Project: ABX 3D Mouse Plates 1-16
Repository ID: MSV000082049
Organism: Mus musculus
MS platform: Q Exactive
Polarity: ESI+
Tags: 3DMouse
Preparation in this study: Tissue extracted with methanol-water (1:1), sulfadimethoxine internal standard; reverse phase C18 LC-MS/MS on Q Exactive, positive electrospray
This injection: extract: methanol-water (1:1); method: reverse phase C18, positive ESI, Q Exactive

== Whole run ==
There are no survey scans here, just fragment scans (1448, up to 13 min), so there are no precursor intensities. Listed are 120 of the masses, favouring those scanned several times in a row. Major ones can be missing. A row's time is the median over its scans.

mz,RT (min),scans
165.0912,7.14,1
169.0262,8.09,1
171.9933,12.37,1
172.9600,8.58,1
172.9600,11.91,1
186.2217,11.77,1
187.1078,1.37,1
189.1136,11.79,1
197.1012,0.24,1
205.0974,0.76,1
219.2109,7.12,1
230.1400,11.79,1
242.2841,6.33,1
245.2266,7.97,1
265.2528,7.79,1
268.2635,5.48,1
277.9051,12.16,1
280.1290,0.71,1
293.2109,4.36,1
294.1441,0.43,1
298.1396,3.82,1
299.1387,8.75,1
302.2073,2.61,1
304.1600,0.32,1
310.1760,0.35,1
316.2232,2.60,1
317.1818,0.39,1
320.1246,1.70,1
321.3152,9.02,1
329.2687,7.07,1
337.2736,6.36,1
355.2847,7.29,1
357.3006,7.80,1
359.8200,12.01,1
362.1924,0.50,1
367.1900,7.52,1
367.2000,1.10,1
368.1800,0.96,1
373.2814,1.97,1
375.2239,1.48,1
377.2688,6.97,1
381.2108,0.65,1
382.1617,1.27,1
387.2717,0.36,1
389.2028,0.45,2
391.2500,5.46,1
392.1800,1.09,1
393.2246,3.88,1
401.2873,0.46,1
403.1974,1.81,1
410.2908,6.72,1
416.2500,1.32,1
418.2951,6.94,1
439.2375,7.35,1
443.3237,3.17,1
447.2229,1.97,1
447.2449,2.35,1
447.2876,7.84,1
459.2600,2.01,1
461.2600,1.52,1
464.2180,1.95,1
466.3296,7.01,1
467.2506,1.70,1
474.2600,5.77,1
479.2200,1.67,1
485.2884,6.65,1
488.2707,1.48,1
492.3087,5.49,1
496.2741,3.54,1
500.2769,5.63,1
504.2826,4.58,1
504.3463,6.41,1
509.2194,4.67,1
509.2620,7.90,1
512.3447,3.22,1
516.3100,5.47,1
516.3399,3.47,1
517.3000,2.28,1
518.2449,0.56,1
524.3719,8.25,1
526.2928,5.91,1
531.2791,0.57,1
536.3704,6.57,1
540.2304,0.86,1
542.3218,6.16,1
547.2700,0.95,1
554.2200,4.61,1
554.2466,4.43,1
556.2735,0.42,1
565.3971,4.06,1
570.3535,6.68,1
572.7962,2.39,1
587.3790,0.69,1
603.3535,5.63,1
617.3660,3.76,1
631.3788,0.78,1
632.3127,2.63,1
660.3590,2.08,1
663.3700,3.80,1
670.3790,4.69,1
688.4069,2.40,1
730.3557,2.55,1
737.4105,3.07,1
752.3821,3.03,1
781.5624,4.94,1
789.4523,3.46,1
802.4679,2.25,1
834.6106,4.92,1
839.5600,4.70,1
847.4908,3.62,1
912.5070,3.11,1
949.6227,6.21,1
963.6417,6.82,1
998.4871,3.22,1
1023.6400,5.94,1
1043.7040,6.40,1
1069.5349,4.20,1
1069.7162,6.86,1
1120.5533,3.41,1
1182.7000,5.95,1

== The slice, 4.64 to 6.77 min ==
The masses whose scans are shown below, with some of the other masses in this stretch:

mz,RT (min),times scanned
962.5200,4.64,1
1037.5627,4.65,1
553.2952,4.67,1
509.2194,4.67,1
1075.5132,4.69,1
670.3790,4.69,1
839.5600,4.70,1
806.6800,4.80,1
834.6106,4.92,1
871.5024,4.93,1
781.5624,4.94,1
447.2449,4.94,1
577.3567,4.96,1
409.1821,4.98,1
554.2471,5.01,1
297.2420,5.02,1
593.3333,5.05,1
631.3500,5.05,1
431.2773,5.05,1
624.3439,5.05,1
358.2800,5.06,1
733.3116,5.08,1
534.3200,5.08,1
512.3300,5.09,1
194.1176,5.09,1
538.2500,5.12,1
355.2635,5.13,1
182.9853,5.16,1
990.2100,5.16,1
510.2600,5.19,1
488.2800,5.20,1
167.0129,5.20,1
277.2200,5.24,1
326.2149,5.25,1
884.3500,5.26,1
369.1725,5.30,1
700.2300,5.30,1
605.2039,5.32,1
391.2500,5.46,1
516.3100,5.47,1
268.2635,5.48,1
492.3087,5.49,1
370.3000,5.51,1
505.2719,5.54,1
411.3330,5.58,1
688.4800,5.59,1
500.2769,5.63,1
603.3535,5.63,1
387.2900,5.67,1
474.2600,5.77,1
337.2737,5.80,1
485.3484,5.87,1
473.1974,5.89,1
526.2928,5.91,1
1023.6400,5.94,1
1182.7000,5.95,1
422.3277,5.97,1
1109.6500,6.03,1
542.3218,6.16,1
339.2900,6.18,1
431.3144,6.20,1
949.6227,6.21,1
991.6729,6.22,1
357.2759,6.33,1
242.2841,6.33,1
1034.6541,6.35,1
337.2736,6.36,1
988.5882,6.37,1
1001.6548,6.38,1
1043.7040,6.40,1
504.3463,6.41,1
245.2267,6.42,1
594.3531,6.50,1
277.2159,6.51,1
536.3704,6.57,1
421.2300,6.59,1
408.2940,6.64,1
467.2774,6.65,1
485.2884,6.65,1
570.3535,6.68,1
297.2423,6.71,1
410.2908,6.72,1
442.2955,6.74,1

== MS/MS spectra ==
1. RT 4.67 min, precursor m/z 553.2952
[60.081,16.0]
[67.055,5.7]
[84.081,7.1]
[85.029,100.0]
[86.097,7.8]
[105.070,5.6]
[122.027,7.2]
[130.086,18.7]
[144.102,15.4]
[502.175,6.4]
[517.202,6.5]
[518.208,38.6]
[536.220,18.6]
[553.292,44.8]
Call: By mass alone: 144.102 C7H14NO2+, 130.086 C6H12NO2+, 105.070 C8H9+, 86.097 C5H12N+, 85.029 C4H5O2+, 84.081 C5H10N+, 67.055 C5H7+, 60.081 C3H10N+. Possible markers: 85.029 (the acylcarnitine marker).

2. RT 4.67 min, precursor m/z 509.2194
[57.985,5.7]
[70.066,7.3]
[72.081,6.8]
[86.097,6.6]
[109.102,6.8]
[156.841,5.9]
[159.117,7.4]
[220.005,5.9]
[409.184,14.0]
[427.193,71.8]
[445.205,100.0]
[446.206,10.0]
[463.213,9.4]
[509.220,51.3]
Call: Losses from the precursor: CH2O2 + H2O to 445.205. By mass alone: 159.117 C12H15+, 109.102 C8H13+, 86.097 C5H12N+, 72.081 C4H10N+, 70.066 C4H8N+.

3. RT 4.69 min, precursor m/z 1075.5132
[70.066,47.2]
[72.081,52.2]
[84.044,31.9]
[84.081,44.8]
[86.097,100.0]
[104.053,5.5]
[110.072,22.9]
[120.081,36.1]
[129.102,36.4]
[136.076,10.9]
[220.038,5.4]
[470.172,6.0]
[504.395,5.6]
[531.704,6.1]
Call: By mass alone: 136.076 C8H10NO+, 129.102 C6H13N2O+, 120.081 C8H10N+, 110.072 C5H8N3+, 86.097 C5H12N+, 84.081 C5H10N+, 84.044 C4H6NO+, 72.081 C4H10N+, 70.066 C4H8N+. Possible markers: 120.081 (phenylalanine immonium), 110.072 (histidine immonium), 86.097 (leucine or isoleucine immonium).

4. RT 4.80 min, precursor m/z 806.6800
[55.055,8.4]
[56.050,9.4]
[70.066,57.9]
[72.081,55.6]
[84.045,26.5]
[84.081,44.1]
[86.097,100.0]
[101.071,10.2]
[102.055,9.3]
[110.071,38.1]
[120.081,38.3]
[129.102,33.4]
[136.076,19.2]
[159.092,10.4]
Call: By mass alone: 159.092 C10H11N2+, 136.076 C8H10NO+, 129.102 C6H13N2O+, 120.081 C8H10N+, 110.071 C5H8N3+, 102.055 C4H8NO2+, 101.071 C4H9N2O+, 86.097 C5H12N+, 84.081 C5H10N+, 84.045 C4H6NO+, 72.081 C4H10N+, 70.066 C4H8N+, 56.050 C3H6N+, 55.055 C4H7+. Possible markers: 136.076 (tyrosine immonium), 120.081 (phenylalanine immonium), 110.071 (histidine immonium).

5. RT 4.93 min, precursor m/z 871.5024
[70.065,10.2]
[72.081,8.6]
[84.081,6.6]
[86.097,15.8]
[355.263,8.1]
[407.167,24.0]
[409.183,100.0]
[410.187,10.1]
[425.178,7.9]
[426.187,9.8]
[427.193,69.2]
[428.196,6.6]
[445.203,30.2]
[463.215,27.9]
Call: By mass alone: 86.097 C5H12N+, 84.081 C5H10N+, 72.081 C4H10N+, 70.065 C4H8N+. Possible markers: 86.097 (leucine or isoleucine immonium).

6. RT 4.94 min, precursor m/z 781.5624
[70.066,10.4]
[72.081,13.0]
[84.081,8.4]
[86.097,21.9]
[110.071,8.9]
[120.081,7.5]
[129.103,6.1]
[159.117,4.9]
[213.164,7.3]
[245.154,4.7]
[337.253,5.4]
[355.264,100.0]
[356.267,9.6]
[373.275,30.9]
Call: By mass alone: 129.103 C6H13N2O+, 120.081 C8H10N+, 110.071 C5H8N3+, 86.097 C5H12N+, 84.081 C5H10N+, 72.081 C4H10N+, 70.066 C4H8N+. Possible markers: 86.097 (leucine or isoleucine immonium).

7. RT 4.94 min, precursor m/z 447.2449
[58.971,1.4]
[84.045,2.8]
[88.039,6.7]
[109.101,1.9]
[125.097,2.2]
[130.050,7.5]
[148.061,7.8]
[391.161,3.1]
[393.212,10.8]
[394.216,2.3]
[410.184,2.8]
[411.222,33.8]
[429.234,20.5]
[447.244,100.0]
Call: Best ion formula, uncertain: C28H32FN2O2+. A better scan would help confirm this.
Peaks:
  447.244: precursor
  429.234: C28H30FN2O+ loss of H2O
  411.222: C28H28FN2+ loss of 2 H2O
  393.212: C25H28FNO2+•
  125.097: C8H13O+
  109.101: C8H13+
  88.039: C3H6NO2+
  84.045: C4H6NO+

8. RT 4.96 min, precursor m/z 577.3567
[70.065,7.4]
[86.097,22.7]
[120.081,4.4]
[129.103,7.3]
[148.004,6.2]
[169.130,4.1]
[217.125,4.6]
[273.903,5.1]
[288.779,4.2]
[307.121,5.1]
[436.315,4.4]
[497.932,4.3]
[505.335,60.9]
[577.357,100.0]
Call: By mass alone: 129.103 C6H13N2O+, 120.081 C8H10N+, 86.097 C5H12N+, 70.065 C4H8N+. Possible markers: 86.097 (leucine or isoleucine immonium).

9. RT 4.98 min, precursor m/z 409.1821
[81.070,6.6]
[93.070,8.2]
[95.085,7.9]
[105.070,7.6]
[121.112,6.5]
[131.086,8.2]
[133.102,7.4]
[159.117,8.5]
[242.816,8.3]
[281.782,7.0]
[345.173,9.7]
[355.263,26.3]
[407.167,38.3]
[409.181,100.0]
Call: By mass alone: 159.117 C12H15+, 133.102 C10H13+, 131.086 C10H11+, 105.070 C8H9+, 95.085 C7H11+, 93.070 C7H9+, 81.070 C6H9+.

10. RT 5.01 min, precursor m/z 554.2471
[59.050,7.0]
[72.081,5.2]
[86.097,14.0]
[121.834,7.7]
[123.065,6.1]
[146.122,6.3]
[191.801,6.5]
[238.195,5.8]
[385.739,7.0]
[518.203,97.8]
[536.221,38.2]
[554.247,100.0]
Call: By mass alone: 86.097 C5H12N+, 72.081 C4H10N+, 59.050 C3H7O+.

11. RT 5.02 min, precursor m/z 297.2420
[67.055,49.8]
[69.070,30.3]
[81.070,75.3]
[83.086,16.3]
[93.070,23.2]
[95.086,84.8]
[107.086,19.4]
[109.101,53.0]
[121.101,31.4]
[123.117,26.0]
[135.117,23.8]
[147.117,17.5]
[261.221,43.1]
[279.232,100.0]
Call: A weak lead: FA 18:1;O2, C18H34O4, [M+H-H2O]+.
Peaks:
  279.232: C18H31O2+ loss of H2O
  261.221: C18H29O+ loss of 2 H2O
  147.117: C11H15+
  135.117: C10H15+ loss of C8H18O3
  123.117: C9H15+ loss of C9H18O3
  121.101: C9H13+ loss of C9H20O3
  109.101: C8H13+ loss of C10H20O3
  107.086: C8H11+ loss of C10H22O3
  95.086: C7H11+
  93.070: C7H9+
  83.086: C6H11+
  81.070: C6H9+
  69.070: C5H9+
  67.055: C5H7+

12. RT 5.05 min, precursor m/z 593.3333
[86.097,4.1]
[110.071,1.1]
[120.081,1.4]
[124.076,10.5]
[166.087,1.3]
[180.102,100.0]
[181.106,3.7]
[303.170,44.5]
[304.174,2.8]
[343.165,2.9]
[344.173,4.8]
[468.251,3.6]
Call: Tentatively Urobilinogen, CCC1=C(C)C(Cc2[nH]c(Cc3[nH]c(CC4NC(=O)C(C)=C4CC)c(C)c3CCC(=O)O)c(CCC(=O)O)c2C)NC1=O (C33H44N4O6, [M+H]+). Class: Tetrapyrroles and derivatives.
Structure candidates for C33H44N4O6 [M+H]+, most likely first:
  Urobilinogen, CCC1=C(C)C(Cc2[nH]c(Cc3[nH]c(CC4NC(=O)C(C)=C4CC)c(C)c3CCC(=O)O)c(CCC(=O)O)c2C)NC1=O: 0.70
  CCC1=C(C)C(Cc2[nH]c(Cc3[nH]c(CC4NC(=O)C(CC)=C4C)c(C)c3CCC(=O)O)c(CCC(=O)O)c2C)NC1=O: 0.06
  none of these: 0.24
Peaks:
  303.170: C17H23N2O3+
  180.102: C10H14NO2+
  124.076: C7H10NO+
  86.097: C5H12N+

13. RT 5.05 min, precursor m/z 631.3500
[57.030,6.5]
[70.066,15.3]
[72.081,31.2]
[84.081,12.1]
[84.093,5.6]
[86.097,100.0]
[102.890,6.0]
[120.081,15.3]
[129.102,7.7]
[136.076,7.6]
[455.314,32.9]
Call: By mass alone: 136.076 C8H10NO+, 120.081 C8H10N+, 86.097 C5H12N+, 84.081 C5H10N+, 72.081 C4H10N+, 70.066 C4H8N+. Possible markers: 120.081 (phenylalanine immonium), 86.097 (leucine or isoleucine immonium), 70.066 (proline immonium).

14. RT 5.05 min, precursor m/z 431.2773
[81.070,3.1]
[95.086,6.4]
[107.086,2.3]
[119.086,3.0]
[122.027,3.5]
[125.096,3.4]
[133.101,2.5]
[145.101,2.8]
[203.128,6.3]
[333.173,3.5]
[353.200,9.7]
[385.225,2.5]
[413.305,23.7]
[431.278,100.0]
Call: Best ion formula, uncertain: C24H40NaO5+.

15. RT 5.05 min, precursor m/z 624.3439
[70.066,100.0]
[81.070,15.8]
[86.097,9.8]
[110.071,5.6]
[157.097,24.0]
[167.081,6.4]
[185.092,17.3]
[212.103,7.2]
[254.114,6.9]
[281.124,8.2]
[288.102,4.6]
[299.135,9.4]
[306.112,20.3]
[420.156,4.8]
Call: By mass alone: 157.097 C7H13N2O2+, 110.071 C5H8N3+, 86.097 C5H12N+, 81.070 C6H9+, 70.066 C4H8N+. Possible markers: 70.066 (proline immonium).

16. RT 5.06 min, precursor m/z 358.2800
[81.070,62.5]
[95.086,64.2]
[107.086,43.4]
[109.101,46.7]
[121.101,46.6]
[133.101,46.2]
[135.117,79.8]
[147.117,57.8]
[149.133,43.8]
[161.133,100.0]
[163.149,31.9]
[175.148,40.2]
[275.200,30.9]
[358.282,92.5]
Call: By mass alone: 149.133 C11H17+, 147.117 C11H15+, 135.117 C10H15+, 133.101 C10H13+, 121.101 C9H13+, 109.101 C8H13+, 107.086 C8H11+, 95.086 C7H11+, 81.070 C6H9+.

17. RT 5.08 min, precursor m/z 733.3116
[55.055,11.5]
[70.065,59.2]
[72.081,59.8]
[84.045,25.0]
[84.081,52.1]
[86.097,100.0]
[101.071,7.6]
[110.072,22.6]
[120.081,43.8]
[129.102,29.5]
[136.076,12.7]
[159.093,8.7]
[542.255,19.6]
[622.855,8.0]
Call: By mass alone: 136.076 C8H10NO+, 129.102 C6H13N2O+, 120.081 C8H10N+, 110.072 C5H8N3+, 101.071 C4H9N2O+, 86.097 C5H12N+, 84.081 C5H10N+, 84.045 C4H6NO+, 72.081 C4H10N+, 70.065 C4H8N+, 55.055 C4H7+. Possible markers: 120.081 (phenylalanine immonium), 110.072 (histidine immonium), 86.097 (leucine or isoleucine immonium).

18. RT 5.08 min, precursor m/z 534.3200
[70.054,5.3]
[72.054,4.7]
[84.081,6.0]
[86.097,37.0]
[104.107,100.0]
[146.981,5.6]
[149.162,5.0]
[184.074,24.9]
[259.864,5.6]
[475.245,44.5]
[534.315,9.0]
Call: A weak lead: LPC 16:0;O, C24H50NO8P, [M+Na]+.
Peaks:
  534.315: precursor
  475.245: C21H41NaO8P+ loss of C3H9N
  146.981: C2H5NaO4P+
  104.107: C5H14NO+
  86.097: C5H12N+
  84.081: C5H10N+

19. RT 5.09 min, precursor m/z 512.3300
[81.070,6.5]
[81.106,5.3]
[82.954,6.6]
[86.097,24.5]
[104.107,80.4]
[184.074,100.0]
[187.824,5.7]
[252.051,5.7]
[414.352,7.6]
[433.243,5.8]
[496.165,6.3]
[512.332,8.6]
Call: By mass alone: 104.107 C5H14NO+, 86.097 C5H12N+, 81.070 C6H9+. Possible markers: 104.107 (choline).

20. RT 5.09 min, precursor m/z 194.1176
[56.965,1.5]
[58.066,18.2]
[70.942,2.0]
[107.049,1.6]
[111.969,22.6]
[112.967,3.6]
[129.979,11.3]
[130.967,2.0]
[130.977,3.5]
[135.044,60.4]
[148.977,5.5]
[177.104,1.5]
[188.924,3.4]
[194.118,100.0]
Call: C11H16NO2+; most likely C11H16NO2 as [M]+. No structure assigned.
Structure candidates for C11H16NO2 [M]+, most likely first:
  (4-carboxyphenyl)methyl-trimethylazanium, C[N+](C)(C)Cc1ccc(C(=O)O)cc1: 0.50
  none of these: 0.50
Peaks:
  194.118: precursor
  135.044: C8H7O2+ loss of C3H9N
  58.066: C3H8N+ loss of C8H8O2

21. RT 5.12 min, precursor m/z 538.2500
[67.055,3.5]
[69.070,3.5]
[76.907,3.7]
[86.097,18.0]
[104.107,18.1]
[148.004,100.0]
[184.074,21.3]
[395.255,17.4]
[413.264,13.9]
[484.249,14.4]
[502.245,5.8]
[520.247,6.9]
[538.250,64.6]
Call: By mass alone: 104.107 C5H14NO+, 86.097 C5H12N+. Possible markers: 104.107 (choline).

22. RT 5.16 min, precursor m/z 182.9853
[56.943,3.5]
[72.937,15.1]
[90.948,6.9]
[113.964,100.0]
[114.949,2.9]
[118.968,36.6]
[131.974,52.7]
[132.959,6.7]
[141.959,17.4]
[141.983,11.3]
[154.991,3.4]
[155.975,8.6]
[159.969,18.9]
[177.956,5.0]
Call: Reads as inorganic or metal-containing ion.

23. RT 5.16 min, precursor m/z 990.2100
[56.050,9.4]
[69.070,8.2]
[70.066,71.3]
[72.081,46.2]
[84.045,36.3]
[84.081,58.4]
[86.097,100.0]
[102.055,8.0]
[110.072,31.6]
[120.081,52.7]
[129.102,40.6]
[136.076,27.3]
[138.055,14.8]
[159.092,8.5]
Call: By mass alone: 159.092 C10H11N2+, 138.055 C7H8NO2+, 136.076 C8H10NO+, 129.102 C6H13N2O+, 120.081 C8H10N+, 110.072 C5H8N3+, 102.055 C4H8NO2+, 86.097 C5H12N+, 84.081 C5H10N+, 84.045 C4H6NO+, 72.081 C4H10N+, 70.066 C4H8N+, 69.070 C5H9+, 56.050 C3H6N+. Possible markers: 136.076 (tyrosine immonium), 120.081 (phenylalanine immonium), 110.072 (histidine immonium).

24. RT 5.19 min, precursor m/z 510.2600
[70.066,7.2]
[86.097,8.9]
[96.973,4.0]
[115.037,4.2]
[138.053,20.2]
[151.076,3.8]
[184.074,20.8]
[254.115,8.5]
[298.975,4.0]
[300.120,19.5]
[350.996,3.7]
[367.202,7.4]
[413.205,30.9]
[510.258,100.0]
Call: By mass alone: 151.076 C9H11O2+, 86.097 C5H12N+, 70.066 C4H8N+. Possible markers: 70.066 (proline immonium).

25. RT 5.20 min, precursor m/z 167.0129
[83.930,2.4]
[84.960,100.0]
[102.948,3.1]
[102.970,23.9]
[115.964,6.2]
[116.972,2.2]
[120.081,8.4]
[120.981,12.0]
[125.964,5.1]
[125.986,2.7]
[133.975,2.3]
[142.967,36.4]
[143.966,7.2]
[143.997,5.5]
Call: Reads as inorganic or metal-containing ion.

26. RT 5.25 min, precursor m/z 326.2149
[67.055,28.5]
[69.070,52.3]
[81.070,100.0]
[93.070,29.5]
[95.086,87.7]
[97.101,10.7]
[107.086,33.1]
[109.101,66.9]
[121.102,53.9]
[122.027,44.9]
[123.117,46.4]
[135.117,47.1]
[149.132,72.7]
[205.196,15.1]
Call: [M+H]+ of C18H31NO2S, probably S-farnesylcysteine, CC(C)=CCCC(C)=CCCC(C)=CCSCC(N)C(=O)O. Class: Prenol lipids.
Structure candidates for C18H31NO2S [M+H]+, most likely first:
  S-farnesylcysteine, CC(C)=CCCC(C)=CCCC(C)=CCSCC(N)C(=O)O: 0.70
  CC(C)=CCCC(C)=CCCC(C)=CCNC(CS)C(=O)O: 0.08
  none of these: 0.22
Peaks:
  205.196: C15H25+ (*CC=C(C)CCC=C(C)CCC=C(C)C)
  149.132: C11H17+ loss of C7H15NO2S
  135.117: C10H15+ loss of C8H17NO2S
  123.117: C9H15+ (*C=C(C)CCC=C(C)C)
  122.027: C3H8NO2S+
  121.102: C9H13+
  109.101: C8H13+
  107.086: C8H11+
  97.101: C7H13+
  95.086: C7H11+
  93.070: C7H9+
  81.070: C6H9+
  69.070: C5H9+ (*CC=C(C)C)
  67.055: C5H7+

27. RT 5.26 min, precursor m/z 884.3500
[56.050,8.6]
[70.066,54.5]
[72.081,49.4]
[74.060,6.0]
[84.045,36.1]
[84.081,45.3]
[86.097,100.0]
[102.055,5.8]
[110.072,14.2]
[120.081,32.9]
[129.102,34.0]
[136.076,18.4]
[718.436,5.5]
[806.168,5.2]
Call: By mass alone: 136.076 C8H10NO+, 129.102 C6H13N2O+, 120.081 C8H10N+, 102.055 C4H8NO2+, 86.097 C5H12N+, 84.081 C5H10N+, 84.045 C4H6NO+, 74.060 C3H8NO+, 72.081 C4H10N+, 70.066 C4H8N+, 56.050 C3H6N+. Possible markers: 136.076 (tyrosine immonium), 120.081 (phenylalanine immonium), 86.097 (leucine or isoleucine immonium).

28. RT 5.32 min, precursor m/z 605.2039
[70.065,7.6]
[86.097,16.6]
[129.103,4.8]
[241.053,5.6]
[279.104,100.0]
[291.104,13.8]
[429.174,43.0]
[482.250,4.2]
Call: By mass alone: 86.097 C5H12N+, 70.065 C4H8N+. Possible markers: 86.097 (leucine or isoleucine immonium).

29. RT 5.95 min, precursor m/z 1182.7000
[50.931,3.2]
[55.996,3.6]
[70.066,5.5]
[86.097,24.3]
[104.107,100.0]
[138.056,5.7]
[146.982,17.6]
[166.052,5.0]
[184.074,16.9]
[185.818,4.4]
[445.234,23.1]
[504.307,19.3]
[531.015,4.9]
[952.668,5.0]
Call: By mass alone: 138.056 C7H8NO2+, 104.107 C5H14NO+, 86.097 C5H12N+, 70.066 C4H8N+. Possible markers: 104.107 (choline).

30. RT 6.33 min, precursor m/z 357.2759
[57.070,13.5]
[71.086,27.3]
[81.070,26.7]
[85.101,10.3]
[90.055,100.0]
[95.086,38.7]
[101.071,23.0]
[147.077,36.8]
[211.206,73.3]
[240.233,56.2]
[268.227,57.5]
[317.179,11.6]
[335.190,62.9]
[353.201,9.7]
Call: C19H37N2O4+; most likely C19H36N2O4 as [M+H]+. No structure assigned. A better scan would help confirm this.
Structure candidates for C19H36N2O4 [M+H]+, most likely first:
  CCCCCCCCCCCCCC(=O)NCC(=O)NC(C)C(=O)O (in silico): 0.10
  CCCCCCCCCCCCCC(=O)NC(C)C(=O)NCC(=O)O (in silico): 0.07
  none of these: 0.83
Peaks:
  268.227: C16H30NO2+ loss of C3H7NO2
  240.233: C15H30NO+ loss of C4H7NO3
  211.206: C14H27O+ loss of C5H10N2O3
  147.077: C5H11N2O3+
  101.071: C4H9N2O+
  95.086: C7H11+
  90.055: C3H8NO2+
  85.101: C6H13+
  81.070: C6H9+
  71.086: C5H11+
  57.070: C4H9+

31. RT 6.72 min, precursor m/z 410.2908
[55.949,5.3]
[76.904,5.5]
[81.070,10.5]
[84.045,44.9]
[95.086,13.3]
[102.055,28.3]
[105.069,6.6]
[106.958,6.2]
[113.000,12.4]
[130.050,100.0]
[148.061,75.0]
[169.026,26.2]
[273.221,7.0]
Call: C23H40NO5+; most likely C23H39NO5 as [M+H]+. No structure assigned. Class: Carboxylic acids and derivatives.
Peaks:
  273.221: C19H29O+ loss of C4H11NO4
  148.061: C5H10NO4+
  130.050: C5H8NO3+
  105.069: C8H9+
  102.055: C4H8NO2+
  95.086: C7H11+
  84.045: C4H6NO+
  81.070: C6H9+

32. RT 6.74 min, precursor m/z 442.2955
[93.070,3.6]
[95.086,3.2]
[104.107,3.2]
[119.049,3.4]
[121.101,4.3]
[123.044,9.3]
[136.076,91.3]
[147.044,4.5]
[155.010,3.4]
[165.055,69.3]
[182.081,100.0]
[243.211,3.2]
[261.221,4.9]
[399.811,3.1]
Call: C27H39NO4, [M+H]+: FA 18:3 amide of tyrosine or an isomer (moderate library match). The chain is known only by its carbons and double bonds. Compound class: N-acyl amide.
Peaks:
  261.221: C18H29O+ loss of C9H11NO3
  243.211: C18H27+ loss of C9H13NO4
  182.081: C9H12NO3+
  165.055: C9H9O3+
  147.044: C9H7O2+
  136.076: C8H10NO+
  123.044: C7H7O2+
  121.101: C9H13+
  119.049: C8H7O+
  95.086: C7H11+
  93.070: C7H9+

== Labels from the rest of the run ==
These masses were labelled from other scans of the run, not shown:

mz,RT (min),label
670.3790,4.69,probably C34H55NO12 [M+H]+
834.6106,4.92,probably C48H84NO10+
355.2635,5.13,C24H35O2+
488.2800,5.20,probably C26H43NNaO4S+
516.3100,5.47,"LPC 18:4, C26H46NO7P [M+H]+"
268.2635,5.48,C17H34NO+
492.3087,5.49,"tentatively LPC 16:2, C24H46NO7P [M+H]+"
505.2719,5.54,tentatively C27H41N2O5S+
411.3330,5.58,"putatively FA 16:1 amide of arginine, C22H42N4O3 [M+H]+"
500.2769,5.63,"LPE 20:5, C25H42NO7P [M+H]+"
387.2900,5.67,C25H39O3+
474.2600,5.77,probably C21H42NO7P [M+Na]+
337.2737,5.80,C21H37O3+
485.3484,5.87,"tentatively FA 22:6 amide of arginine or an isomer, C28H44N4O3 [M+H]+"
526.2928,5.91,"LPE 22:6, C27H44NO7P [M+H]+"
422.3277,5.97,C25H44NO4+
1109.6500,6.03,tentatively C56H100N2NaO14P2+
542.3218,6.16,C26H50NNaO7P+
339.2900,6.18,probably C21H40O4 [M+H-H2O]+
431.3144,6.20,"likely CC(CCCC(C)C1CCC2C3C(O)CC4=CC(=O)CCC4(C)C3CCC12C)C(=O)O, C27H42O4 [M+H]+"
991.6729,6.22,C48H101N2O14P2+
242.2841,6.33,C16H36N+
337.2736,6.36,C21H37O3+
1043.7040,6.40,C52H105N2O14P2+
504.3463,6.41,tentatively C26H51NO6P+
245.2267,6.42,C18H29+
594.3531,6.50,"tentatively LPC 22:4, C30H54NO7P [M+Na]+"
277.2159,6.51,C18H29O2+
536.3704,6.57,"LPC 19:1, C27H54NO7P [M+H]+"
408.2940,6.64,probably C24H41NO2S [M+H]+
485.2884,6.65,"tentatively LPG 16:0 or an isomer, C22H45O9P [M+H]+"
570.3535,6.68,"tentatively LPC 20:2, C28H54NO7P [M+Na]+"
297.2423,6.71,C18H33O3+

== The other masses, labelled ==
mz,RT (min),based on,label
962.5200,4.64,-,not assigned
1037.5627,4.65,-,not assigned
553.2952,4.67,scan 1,not assigned
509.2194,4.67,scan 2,not assigned
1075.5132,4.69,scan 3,not assigned
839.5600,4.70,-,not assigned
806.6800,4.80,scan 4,not assigned
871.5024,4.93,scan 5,not assigned
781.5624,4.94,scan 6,not assigned
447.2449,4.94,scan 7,tentatively C28H32FN2O2+
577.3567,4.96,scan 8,not assigned
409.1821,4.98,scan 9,not assigned
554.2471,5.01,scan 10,not assigned
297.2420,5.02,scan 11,"tentatively FA 18:1;O2, C18H34O4 [M+H-H2O]+"
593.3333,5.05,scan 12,"tentatively Urobilinogen, C33H44N4O6 [M+H]+"
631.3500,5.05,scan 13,not assigned
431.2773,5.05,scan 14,tentatively C24H40NaO5+
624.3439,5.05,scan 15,not assigned
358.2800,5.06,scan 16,not assigned
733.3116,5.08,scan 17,not assigned
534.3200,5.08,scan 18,"tentatively LPC 16:0;O, C24H50NO8P [M+Na]+"
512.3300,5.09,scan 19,not assigned
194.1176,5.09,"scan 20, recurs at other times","probably C11H16NO2 [M]+ (perhaps background, or a peak's tail)"
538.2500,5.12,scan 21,not assigned
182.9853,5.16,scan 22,probably an inorganic or metal-containing ion
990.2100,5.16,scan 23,not assigned
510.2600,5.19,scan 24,not assigned
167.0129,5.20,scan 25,probably an inorganic or metal-containing ion
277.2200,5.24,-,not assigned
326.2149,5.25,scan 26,"likely S-farnesylcysteine, C18H31NO2S [M+H]+"
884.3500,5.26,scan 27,not assigned
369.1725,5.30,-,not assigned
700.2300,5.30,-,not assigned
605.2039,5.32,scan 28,not assigned
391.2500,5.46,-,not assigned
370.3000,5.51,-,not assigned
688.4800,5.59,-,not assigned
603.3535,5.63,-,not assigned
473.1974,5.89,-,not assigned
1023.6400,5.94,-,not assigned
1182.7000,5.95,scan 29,not assigned
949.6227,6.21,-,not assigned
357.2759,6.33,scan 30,probably C19H36N2O4 [M+H]+
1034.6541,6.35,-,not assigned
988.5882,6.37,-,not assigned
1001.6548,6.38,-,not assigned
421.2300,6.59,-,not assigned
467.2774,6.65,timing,probably [M+H-H2O]+ of the molecule that gives 485.2884 (tentatively LPG 16:0 or an isomer)
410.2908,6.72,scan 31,probably C23H39NO5 [M+H]+
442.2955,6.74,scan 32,"tentatively FA 18:3 amide of tyrosine or an isomer, C27H39NO4 [M+H]+"

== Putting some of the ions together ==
- At 6.65 min, 2 masses probably come from one molecule, tentatively LPG 16:0 or an isomer (C22H45O9P): 485.2884 [M+H]+ and 467.2774 [M+H-H2O]+.